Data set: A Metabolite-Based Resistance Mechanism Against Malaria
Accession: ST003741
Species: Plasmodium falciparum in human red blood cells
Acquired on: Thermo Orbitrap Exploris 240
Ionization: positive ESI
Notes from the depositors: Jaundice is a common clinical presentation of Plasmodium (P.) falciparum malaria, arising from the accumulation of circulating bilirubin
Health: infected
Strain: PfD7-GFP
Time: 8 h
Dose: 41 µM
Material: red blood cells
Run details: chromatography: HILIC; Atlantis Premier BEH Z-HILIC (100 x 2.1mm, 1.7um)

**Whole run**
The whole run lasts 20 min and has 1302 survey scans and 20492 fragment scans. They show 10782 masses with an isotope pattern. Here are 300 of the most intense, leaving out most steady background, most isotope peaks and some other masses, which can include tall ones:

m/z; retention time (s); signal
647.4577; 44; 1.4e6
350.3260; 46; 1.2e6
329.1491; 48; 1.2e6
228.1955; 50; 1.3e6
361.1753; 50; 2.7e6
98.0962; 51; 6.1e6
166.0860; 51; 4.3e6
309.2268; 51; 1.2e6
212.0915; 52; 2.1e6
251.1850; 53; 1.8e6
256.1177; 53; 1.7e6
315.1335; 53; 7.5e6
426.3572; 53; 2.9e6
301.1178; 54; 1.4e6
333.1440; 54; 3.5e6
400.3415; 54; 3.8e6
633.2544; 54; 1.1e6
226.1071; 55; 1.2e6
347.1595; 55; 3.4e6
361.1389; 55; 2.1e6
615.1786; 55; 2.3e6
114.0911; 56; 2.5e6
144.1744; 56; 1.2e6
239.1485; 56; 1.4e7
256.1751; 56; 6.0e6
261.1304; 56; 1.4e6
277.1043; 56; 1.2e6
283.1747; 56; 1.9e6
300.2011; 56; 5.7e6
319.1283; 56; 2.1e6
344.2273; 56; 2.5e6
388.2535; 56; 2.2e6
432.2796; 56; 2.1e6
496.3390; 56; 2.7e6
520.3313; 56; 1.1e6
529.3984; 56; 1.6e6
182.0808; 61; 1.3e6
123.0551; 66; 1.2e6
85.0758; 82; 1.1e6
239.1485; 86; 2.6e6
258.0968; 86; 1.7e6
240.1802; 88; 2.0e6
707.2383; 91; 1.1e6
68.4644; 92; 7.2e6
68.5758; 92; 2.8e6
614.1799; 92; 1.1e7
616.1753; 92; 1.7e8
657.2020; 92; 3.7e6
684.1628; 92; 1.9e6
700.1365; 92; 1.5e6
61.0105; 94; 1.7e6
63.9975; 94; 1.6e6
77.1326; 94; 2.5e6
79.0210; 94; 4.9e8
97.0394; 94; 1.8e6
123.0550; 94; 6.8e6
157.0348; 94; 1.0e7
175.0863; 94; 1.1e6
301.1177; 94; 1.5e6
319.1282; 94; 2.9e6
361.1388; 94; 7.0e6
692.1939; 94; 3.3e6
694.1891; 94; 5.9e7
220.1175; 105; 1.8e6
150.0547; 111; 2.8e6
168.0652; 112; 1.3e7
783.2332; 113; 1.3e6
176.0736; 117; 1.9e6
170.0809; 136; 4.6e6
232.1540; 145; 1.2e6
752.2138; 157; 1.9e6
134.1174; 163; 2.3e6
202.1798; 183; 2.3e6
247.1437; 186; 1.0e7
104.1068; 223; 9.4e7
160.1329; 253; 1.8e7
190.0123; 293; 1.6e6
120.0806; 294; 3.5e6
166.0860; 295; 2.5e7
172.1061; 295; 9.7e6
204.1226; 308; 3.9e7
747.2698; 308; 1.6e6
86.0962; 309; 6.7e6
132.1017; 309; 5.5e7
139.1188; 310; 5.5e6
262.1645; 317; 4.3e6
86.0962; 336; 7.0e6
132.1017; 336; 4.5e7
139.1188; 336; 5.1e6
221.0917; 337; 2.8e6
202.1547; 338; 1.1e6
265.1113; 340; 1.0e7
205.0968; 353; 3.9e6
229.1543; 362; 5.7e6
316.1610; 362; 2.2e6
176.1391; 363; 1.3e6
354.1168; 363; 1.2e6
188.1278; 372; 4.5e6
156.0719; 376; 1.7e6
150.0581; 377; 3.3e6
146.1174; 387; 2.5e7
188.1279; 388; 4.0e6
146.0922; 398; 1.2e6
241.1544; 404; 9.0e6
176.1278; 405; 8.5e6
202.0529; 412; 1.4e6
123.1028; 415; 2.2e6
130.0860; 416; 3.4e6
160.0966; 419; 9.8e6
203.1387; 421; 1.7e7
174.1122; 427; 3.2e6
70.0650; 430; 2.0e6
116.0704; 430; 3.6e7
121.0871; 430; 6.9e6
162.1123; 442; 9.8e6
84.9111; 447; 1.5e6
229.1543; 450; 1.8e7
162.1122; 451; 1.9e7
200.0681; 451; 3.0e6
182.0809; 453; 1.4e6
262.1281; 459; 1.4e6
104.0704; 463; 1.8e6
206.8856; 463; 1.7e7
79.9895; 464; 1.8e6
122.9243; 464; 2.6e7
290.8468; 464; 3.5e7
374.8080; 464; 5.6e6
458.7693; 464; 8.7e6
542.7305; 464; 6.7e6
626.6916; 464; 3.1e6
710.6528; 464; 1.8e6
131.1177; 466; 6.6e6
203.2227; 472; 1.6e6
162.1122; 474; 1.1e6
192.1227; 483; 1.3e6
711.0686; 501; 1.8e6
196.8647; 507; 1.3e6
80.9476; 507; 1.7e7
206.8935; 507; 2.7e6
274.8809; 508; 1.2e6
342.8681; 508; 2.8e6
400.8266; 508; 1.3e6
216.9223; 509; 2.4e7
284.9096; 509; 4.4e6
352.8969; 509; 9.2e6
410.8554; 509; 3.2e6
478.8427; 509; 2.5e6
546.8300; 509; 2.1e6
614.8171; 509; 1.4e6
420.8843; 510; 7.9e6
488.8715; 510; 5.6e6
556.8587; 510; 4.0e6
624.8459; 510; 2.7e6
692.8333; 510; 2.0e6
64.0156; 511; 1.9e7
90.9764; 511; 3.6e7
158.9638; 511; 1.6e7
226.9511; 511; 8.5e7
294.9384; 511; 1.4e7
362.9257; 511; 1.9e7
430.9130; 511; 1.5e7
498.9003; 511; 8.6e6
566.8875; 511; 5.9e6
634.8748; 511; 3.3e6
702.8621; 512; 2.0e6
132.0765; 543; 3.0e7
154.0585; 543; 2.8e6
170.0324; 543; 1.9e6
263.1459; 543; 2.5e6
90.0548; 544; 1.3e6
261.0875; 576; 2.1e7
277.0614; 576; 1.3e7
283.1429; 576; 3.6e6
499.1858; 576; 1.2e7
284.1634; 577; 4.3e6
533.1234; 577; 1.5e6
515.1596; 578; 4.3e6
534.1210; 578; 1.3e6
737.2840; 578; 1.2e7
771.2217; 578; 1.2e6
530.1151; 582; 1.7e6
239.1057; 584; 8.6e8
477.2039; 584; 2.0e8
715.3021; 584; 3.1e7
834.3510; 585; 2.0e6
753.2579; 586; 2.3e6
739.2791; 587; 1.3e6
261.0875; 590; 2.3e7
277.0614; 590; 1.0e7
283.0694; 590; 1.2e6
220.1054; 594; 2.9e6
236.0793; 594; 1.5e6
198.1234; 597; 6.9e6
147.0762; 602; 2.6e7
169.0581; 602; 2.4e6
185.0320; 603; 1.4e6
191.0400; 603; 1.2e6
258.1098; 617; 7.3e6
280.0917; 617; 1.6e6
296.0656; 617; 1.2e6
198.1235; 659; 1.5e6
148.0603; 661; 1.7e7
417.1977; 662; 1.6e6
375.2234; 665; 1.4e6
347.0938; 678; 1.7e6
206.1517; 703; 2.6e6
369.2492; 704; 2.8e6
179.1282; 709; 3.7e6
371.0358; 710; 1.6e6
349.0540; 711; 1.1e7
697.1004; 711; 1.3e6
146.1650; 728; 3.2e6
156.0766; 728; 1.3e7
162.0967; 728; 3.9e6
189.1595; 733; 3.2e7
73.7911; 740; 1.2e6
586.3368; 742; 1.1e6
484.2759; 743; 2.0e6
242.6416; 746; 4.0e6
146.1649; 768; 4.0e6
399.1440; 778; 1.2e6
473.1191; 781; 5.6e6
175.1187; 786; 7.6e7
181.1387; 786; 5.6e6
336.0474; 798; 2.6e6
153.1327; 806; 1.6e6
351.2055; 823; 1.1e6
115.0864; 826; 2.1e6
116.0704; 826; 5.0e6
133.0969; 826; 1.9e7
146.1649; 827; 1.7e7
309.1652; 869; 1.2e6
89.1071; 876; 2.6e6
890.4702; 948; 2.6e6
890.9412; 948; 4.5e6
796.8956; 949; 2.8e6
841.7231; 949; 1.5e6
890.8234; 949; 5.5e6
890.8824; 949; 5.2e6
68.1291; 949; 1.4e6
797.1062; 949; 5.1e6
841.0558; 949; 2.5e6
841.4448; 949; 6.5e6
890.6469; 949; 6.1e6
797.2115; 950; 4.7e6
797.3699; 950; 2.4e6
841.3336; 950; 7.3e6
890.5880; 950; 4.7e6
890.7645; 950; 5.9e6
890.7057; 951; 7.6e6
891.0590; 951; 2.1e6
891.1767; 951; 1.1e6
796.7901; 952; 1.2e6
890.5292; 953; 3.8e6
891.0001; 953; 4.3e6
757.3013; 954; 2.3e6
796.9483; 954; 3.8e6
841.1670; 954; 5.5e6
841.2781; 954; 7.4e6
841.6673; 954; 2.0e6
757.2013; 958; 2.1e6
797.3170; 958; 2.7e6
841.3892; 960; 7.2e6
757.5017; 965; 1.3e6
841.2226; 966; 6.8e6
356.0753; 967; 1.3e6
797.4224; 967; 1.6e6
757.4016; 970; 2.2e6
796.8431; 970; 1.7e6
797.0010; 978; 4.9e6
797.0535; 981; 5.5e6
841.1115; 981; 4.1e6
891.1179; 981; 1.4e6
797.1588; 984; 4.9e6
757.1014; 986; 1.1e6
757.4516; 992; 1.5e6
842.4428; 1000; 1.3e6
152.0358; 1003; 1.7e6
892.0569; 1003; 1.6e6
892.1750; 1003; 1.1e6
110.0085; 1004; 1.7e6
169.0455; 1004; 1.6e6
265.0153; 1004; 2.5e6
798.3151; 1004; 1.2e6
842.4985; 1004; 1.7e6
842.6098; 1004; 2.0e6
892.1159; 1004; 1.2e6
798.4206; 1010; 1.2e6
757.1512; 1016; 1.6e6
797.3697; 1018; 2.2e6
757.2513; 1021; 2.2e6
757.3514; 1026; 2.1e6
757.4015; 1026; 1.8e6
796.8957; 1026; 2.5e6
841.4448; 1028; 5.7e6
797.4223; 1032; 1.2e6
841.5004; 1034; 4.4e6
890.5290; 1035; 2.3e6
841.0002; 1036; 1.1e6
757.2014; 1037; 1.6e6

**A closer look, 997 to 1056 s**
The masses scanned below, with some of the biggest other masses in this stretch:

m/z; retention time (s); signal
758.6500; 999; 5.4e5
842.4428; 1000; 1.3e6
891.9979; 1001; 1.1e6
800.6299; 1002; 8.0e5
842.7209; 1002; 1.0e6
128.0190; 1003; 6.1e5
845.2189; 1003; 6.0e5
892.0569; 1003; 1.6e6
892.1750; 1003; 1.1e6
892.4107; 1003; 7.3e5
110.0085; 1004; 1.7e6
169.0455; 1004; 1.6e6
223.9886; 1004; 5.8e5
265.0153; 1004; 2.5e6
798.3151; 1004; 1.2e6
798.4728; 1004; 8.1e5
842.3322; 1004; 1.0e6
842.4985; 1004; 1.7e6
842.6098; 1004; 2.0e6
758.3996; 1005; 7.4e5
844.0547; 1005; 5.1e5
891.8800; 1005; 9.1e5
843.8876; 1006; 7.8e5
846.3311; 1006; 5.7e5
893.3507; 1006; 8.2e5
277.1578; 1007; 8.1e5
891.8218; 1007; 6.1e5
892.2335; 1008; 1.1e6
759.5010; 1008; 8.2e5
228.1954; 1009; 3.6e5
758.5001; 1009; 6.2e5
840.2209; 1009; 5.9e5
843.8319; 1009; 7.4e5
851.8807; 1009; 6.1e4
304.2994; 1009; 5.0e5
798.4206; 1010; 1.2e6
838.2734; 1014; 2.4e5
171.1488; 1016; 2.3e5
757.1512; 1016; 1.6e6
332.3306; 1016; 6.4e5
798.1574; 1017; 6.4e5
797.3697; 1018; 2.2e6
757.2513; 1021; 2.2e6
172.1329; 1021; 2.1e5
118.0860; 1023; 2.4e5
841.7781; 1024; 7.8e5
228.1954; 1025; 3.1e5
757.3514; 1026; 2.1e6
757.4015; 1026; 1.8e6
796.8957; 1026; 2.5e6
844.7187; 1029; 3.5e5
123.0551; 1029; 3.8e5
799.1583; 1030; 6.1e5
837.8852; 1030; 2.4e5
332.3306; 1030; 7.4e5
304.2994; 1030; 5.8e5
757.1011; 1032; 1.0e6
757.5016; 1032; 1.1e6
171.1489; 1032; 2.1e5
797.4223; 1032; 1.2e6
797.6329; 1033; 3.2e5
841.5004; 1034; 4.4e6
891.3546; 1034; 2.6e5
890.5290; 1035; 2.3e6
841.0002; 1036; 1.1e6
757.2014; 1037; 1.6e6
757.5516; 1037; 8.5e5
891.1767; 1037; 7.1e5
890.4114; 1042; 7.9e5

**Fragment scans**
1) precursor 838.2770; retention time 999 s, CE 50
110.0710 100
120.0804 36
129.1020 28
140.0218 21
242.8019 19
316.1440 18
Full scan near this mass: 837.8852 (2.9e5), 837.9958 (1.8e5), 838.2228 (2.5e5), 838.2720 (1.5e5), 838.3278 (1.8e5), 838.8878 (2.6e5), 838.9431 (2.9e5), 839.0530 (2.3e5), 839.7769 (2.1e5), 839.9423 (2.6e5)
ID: Low-mass fragments fit 129.1020 C6H13N2O+, 120.0804 C8H10N+, 110.0710 C5H8N3+. Possible markers: 120.0804 (phenylalanine immonium), 110.0710 (histidine immonium). The spectrum may be mixed.

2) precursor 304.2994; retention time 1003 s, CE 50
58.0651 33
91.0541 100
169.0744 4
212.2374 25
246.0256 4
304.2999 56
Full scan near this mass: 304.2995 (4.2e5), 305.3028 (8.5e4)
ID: Ion formula C21H38N+; adduct and structure open. Confidence 1.00. Likely class: Benzene and substituted derivatives.
Fragment ions: 58.0651: C3H8N+; 91.0541: C7H7+; 212.2374: C14H30N+; 304.2999: C21H38N+ (precursor)

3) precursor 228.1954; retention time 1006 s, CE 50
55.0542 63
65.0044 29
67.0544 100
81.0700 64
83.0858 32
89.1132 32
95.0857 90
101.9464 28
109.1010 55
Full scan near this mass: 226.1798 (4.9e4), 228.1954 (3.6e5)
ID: Ion formula C13H26NO2+; adduct and structure open. Confidence 1.00.
Fragment ions: 55.0542: C4H7+; 67.0544: C5H7+; 81.0700: C6H9+; 83.0858: C6H11+; 95.0857: C7H11+; 109.1010: C8H13+

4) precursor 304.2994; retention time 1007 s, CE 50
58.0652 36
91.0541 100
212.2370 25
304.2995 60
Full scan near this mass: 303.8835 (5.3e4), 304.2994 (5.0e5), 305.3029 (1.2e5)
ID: Benzododecinium, CCCCCCCCCCCC[N+](C)(C)Cc1ccccc1 or a close isomer (C21H38N, [M]+). Confidence 0.97. Likely class: Benzene and substituted derivatives.
Fragment ions: 58.0652: C3H8N+; 91.0541: C7H7+; 212.2370: C14H30N+; 304.2995: C21H38N+ (precursor)

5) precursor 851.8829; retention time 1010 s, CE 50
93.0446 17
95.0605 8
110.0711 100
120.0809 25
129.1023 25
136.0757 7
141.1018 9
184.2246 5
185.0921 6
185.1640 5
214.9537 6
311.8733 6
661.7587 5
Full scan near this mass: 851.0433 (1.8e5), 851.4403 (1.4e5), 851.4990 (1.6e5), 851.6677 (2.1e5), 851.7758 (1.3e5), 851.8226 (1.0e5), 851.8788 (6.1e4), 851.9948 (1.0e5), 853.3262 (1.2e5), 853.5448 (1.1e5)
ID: Low-mass fragments fit 141.1018 C7H13N2O+, 136.0757 C8H10NO+, 129.1023 C6H13N2O+, 120.0809 C8H10N+, 110.0711 C5H8N3+, 95.0605 C5H7N2+, 93.0446 C5H5N2+. Possible markers: 120.0809 (phenylalanine immonium), 110.0711 (histidine immonium). The spectrum may be mixed.

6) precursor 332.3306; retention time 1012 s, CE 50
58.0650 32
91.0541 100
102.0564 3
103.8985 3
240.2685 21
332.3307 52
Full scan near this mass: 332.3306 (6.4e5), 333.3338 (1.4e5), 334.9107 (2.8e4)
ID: Ion formula C23H42N+; adduct and structure open. Confidence 1.00. Likely class: Benzene and substituted derivatives.
Fragment ions: 58.0650: C3H8N+; 91.0541: C7H7+; 240.2685: C16H34N+; 332.3307: C23H42N+ (precursor)

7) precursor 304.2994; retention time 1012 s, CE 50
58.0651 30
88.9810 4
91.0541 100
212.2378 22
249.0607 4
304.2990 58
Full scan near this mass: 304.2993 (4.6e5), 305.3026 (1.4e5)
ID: Ion formula C21H38N+; adduct and structure open. Confidence 1.00. Likely class: Benzene and substituted derivatives.
Fragment ions: 58.0651: C3H8N+; 91.0541: C7H7+; 212.2378: C14H30N+; 304.2990: C21H38N+ (precursor)

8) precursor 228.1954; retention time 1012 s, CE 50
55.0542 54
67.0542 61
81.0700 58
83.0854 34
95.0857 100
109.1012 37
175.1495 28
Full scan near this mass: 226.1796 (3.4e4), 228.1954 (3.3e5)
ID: Ion formula C13H26NO2+; adduct and structure open. Confidence 1.00.
Fragment ions: 55.0542: C4H7+; 67.0542: C5H7+; 81.0700: C6H9+; 83.0854: C6H11+; 95.0857: C7H11+; 109.1012: C8H13+

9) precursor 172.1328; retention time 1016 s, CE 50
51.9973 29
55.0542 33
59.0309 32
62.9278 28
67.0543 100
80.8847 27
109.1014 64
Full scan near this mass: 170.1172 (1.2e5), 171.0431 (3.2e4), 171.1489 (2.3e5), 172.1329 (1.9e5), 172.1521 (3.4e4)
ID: Ion formula C9H18NO2+; adduct and structure open. Confidence 1.00.
Fragment ions: 55.0542: C4H7+; 67.0543: C5H7+; 109.1014: C8H13+

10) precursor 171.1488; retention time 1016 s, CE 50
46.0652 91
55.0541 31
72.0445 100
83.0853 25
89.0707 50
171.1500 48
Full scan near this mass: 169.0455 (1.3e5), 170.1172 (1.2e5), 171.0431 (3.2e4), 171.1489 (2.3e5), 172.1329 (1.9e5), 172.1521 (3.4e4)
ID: Best structure, with high confidence: 3-Cyclohexyl-1,1-dimethylurea, CN(C)C(=O)NC1CCCCC1 (C9H18N2O, [M+H]+). Confidence 0.92. Likely class: Organic carbonic acids and derivatives.
Chance of each structure for C9H18N2O [M+H]+: 3-Cyclohexyl-1,1-dimethylurea, CN(C)C(=O)NC1CCCCC1: 92%; none of these: 8%
Fragment ions: 46.0652: C2H8N+; 55.0541: C4H7+; 72.0445: C3H6NO+; 83.0853: C6H11+; 89.0707: C3H9N2O+; 171.1500: C9H19N2O+ (precursor)

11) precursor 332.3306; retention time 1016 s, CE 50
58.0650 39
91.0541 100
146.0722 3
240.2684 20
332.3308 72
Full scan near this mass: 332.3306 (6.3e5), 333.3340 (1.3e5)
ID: Benzyl-dimethyl-tetradecylammonium, CCCCCCCCCCCCCC[N+](C)(C)Cc1ccccc1 or a close isomer (C23H42N, [M]+). Confidence 0.96. Likely class: Benzene and substituted derivatives.
Fragment ions: 58.0650: C3H8N+; 91.0541: C7H7+; 240.2684: C16H34N+; 332.3308: C23H42N+ (precursor)

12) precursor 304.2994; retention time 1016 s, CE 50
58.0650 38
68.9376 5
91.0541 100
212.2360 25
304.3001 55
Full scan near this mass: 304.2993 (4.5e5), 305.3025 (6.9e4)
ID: Benzododecinium, CCCCCCCCCCCC[N+](C)(C)Cc1ccccc1 or a close isomer (C21H38N, [M]+). Confidence 0.97. Likely class: Benzene and substituted derivatives.
Fragment ions: 58.0650: C3H8N+; 91.0541: C7H7+; 304.3001: C21H38N+ (precursor)

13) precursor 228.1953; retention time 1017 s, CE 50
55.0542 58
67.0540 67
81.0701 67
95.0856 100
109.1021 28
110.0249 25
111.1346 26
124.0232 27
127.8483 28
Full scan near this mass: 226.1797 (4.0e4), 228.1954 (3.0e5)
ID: Ion formula C13H26NO2+; adduct and structure open. Confidence 1.00.
Fragment ions: 55.0542: C4H7+; 67.0540: C5H7+; 81.0701: C6H9+; 95.0856: C7H11+

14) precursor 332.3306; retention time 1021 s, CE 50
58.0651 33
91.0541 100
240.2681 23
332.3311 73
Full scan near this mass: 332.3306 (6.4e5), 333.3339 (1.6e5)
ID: Benzyl-dimethyl-tetradecylammonium, CCCCCCCCCCCCCC[N+](C)(C)Cc1ccccc1 or a close isomer (C23H42N, [M]+). Confidence 0.97. Likely class: Benzene and substituted derivatives.
Fragment ions: 58.0651: C3H8N+; 91.0541: C7H7+; 240.2681: C16H34N+; 332.3311: C23H42N+ (precursor)

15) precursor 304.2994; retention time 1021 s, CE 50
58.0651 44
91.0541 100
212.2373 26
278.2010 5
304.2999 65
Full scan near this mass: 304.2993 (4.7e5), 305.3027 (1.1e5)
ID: Benzododecinium, CCCCCCCCCCCC[N+](C)(C)Cc1ccccc1 or a close isomer (C21H38N, [M]+). Confidence 0.97. Likely class: Benzene and substituted derivatives.
Fragment ions: 58.0651: C3H8N+; 91.0541: C7H7+; 212.2373: C14H30N+; 304.2999: C21H38N+ (precursor)

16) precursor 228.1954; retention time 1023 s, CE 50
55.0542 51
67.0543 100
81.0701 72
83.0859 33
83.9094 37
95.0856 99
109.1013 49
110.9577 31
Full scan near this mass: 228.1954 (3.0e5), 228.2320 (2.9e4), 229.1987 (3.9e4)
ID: Ion formula C13H26NO2+; adduct and structure open. Confidence 1.00.
Fragment ions: 55.0542: C4H7+; 67.0543: C5H7+; 81.0701: C6H9+; 83.0859: C6H11+; 95.0856: C7H11+; 109.1013: C8H13+

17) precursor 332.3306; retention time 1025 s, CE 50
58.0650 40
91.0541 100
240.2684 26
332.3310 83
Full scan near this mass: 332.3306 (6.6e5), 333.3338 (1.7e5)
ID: Benzyl-dimethyl-tetradecylammonium, CCCCCCCCCCCCCC[N+](C)(C)Cc1ccccc1 or a close isomer (C23H42N, [M]+). Confidence 0.97. Likely class: Benzene and substituted derivatives.
Fragment ions: 58.0650: C3H8N+; 91.0541: C7H7+; 240.2684: C16H34N+; 332.3310: C23H42N+ (precursor)

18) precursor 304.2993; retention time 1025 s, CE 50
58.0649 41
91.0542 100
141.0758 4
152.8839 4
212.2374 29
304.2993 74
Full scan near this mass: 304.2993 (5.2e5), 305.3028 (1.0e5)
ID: Ion formula C21H38N+; adduct and structure open. Confidence 1.00. Likely class: Benzene and substituted derivatives.
Fragment ions: 58.0649: C3H8N+; 91.0542: C7H7+; 212.2374: C14H30N+; 304.2993: C21H38N+ (precursor)

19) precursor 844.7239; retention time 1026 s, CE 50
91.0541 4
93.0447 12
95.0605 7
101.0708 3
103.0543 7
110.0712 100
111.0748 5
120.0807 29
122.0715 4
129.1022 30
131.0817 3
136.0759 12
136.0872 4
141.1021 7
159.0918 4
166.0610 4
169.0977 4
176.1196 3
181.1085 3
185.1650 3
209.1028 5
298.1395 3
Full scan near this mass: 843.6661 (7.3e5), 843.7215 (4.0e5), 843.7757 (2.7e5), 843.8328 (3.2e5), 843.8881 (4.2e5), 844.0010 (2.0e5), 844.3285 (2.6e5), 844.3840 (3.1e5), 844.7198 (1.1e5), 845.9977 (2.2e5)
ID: Low-mass fragments fit 141.1021 C7H13N2O+, 136.0759 C8H10NO+, 129.1022 C6H13N2O+, 120.0807 C8H10N+, 110.0712 C5H8N3+, 103.0543 C8H7+, 95.0605 C5H7N2+, 93.0447 C5H5N2+. Possible markers: 120.0807 (phenylalanine immonium), 110.0712 (histidine immonium). The spectrum may be mixed.

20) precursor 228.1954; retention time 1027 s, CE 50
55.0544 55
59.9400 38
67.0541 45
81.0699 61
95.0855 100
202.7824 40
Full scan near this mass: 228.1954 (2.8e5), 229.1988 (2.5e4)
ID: Ion formula C13H26NO2+; adduct and structure open. Confidence 1.00.
Fragment ions: 55.0544: C4H7+; 67.0541: C5H7+; 81.0699: C6H9+; 95.0855: C7H11+

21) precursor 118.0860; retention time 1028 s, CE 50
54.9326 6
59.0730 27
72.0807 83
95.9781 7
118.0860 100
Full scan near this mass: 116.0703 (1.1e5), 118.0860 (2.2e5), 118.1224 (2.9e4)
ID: Ion formula C5H12NO2+; adduct and structure open. Confidence 1.00. Likely class: Carboxylic acids and derivatives.
Fragment ions: 72.0807: C4H10N+; 118.0860: C5H12NO2+ (precursor)

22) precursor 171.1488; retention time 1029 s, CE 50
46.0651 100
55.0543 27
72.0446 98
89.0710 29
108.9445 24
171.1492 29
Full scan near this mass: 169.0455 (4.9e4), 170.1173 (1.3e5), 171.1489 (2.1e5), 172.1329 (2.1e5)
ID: Ion C9H19N2O+, likely [M+H]+ of C9H18N2O; structure open. Confidence 0.99. Likely class: Organic carbonic acids and derivatives.
Chance of each structure for C9H18N2O [M+H]+: 3-Cyclohexyl-1,1-dimethylurea, CN(C)C(=O)NC1CCCCC1: 31%; none of these: 69%
Fragment ions: 46.0651: C2H8N+; 55.0543: C4H7+; 72.0446: C3H6NO+; 89.0710: C3H9N2O+; 171.1492: C9H19N2O+ (precursor)

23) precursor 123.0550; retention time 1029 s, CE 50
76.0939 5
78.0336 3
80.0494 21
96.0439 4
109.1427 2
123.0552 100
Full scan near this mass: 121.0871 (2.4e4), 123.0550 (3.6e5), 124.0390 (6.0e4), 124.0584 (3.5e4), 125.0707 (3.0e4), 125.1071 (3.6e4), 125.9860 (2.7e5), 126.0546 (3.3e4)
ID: Ion C6H7N2O+, likely [M+H]+ of C6H6N2O; structure open. Confidence 0.93.
Chance of each structure for C6H6N2O [M+H]+: Nicotinamide, NC(=O)c1cccnc1: 48%; Isonicotinamide, NC(=O)c1ccncc1: 15%; none of these: 37%
Fragment ions: 78.0336: C5H4N+; 80.0494: C5H6N+; 96.0439: C5H6NO+; 123.0552: C6H7N2O+ (precursor)

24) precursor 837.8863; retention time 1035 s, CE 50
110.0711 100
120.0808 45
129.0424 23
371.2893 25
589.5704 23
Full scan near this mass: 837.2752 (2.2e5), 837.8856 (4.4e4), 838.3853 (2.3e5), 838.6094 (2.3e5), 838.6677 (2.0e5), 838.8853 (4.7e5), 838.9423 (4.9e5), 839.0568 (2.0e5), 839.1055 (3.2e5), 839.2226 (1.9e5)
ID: Low-mass fragments fit 120.0808 C8H10N+, 110.0711 C5H8N3+. Possible markers: 120.0808 (phenylalanine immonium), 110.0711 (histidine immonium). The spectrum may be mixed.

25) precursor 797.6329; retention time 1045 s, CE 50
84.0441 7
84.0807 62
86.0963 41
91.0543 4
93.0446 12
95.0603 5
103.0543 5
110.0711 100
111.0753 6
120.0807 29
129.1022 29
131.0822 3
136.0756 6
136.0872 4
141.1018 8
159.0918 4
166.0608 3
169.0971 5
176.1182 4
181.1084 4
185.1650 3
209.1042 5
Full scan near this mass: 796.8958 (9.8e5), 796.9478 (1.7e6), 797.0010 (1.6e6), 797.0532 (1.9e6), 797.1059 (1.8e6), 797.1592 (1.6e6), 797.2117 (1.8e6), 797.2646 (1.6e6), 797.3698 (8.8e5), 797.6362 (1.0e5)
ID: Low-mass fragments fit 169.0971 C8H13N2O2+, 141.1018 C7H13N2O+, 136.0756 C8H10NO+, 129.1022 C6H13N2O+, 120.0807 C8H10N+, 110.0711 C5H8N3+, 95.0603 C5H7N2+, 93.0446 C5H5N2+, 86.0963 C5H12N+, 84.0807 C5H10N+, 84.0441 C4H6NO+. Possible markers: 120.0807 (phenylalanine immonium), 110.0711 (histidine immonium), 86.0963 (leucine or isoleucine immonium). The spectrum may be mixed.

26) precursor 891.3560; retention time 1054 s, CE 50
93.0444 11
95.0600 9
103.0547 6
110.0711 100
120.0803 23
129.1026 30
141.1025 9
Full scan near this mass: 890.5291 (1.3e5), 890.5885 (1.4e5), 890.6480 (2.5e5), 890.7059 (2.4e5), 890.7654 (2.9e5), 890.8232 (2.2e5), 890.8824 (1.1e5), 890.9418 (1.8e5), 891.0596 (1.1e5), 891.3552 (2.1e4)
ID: Low-mass fragments fit 141.1025 C7H13N2O+, 129.1026 C6H13N2O+, 120.0803 C8H10N+, 110.0711 C5H8N3+, 95.0600 C5H7N2+, 93.0444 C5H5N2+. Possible markers: 120.0803 (phenylalanine immonium), 110.0711 (histidine immonium). The spectrum may be mixed.

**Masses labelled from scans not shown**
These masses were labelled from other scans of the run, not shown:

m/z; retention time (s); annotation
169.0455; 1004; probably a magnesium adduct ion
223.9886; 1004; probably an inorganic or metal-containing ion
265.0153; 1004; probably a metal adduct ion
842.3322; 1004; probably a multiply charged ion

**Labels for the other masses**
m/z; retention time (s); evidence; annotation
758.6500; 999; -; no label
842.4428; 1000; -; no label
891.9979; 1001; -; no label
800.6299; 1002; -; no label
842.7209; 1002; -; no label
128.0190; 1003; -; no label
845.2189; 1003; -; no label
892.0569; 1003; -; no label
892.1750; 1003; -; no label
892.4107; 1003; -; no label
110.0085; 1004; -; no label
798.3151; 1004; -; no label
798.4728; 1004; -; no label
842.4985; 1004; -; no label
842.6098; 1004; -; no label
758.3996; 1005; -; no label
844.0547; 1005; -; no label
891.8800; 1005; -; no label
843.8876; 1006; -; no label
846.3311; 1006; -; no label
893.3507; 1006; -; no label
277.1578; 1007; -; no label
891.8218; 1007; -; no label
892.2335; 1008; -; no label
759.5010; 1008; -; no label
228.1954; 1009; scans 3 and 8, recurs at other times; C13H26NO2+ (perhaps background, or a peak's tail)
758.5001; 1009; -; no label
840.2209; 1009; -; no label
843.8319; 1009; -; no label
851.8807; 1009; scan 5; no label
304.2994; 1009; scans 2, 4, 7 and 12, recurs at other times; Benzododecinium or an isomer, C21H38N [M]+, usually a lab contaminant (perhaps background, or a peak's tail)
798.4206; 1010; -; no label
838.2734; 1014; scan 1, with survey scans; probably an isotope peak of 837.6099
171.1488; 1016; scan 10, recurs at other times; 3-Cyclohexyl-1,1-dimethylurea, C9H18N2O [M+H]+ (perhaps background, or a peak's tail)
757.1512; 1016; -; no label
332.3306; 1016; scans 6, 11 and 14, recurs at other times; Benzyl-dimethyl-tetradecylammonium or an isomer, C23H42N [M]+, usually a lab contaminant (perhaps background, or a peak's tail)
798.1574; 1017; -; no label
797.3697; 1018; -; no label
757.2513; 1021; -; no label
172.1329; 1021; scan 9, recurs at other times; C9H18NO2+ (perhaps background, or a peak's tail)
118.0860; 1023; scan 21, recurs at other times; C5H12NO2+ (perhaps background, or a peak's tail)
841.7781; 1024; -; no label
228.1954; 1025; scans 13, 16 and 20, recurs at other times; C13H26NO2+ (perhaps background, or a peak's tail)
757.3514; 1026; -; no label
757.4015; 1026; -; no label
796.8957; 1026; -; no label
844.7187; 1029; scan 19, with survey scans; probably an isotope peak of 842.7209
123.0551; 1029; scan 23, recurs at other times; probably C6H6N2O [M+H]+ (perhaps background, or a peak's tail)
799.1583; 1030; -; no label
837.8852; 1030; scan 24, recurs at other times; no label (perhaps background, or a peak's tail)
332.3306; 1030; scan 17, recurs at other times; Benzyl-dimethyl-tetradecylammonium or an isomer, C23H42N [M]+, usually a lab contaminant (perhaps background, or a peak's tail)
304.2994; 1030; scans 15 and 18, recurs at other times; Benzododecinium or an isomer, C21H38N [M]+, usually a lab contaminant (perhaps background, or a peak's tail)
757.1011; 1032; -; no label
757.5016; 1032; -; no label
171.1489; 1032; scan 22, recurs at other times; probably C9H18N2O [M+H]+ (perhaps background, or a peak's tail)
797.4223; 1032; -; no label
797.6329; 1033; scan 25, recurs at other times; no label (perhaps background, or a peak's tail)
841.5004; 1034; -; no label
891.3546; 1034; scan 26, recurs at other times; no label (perhaps background, or a peak's tail)
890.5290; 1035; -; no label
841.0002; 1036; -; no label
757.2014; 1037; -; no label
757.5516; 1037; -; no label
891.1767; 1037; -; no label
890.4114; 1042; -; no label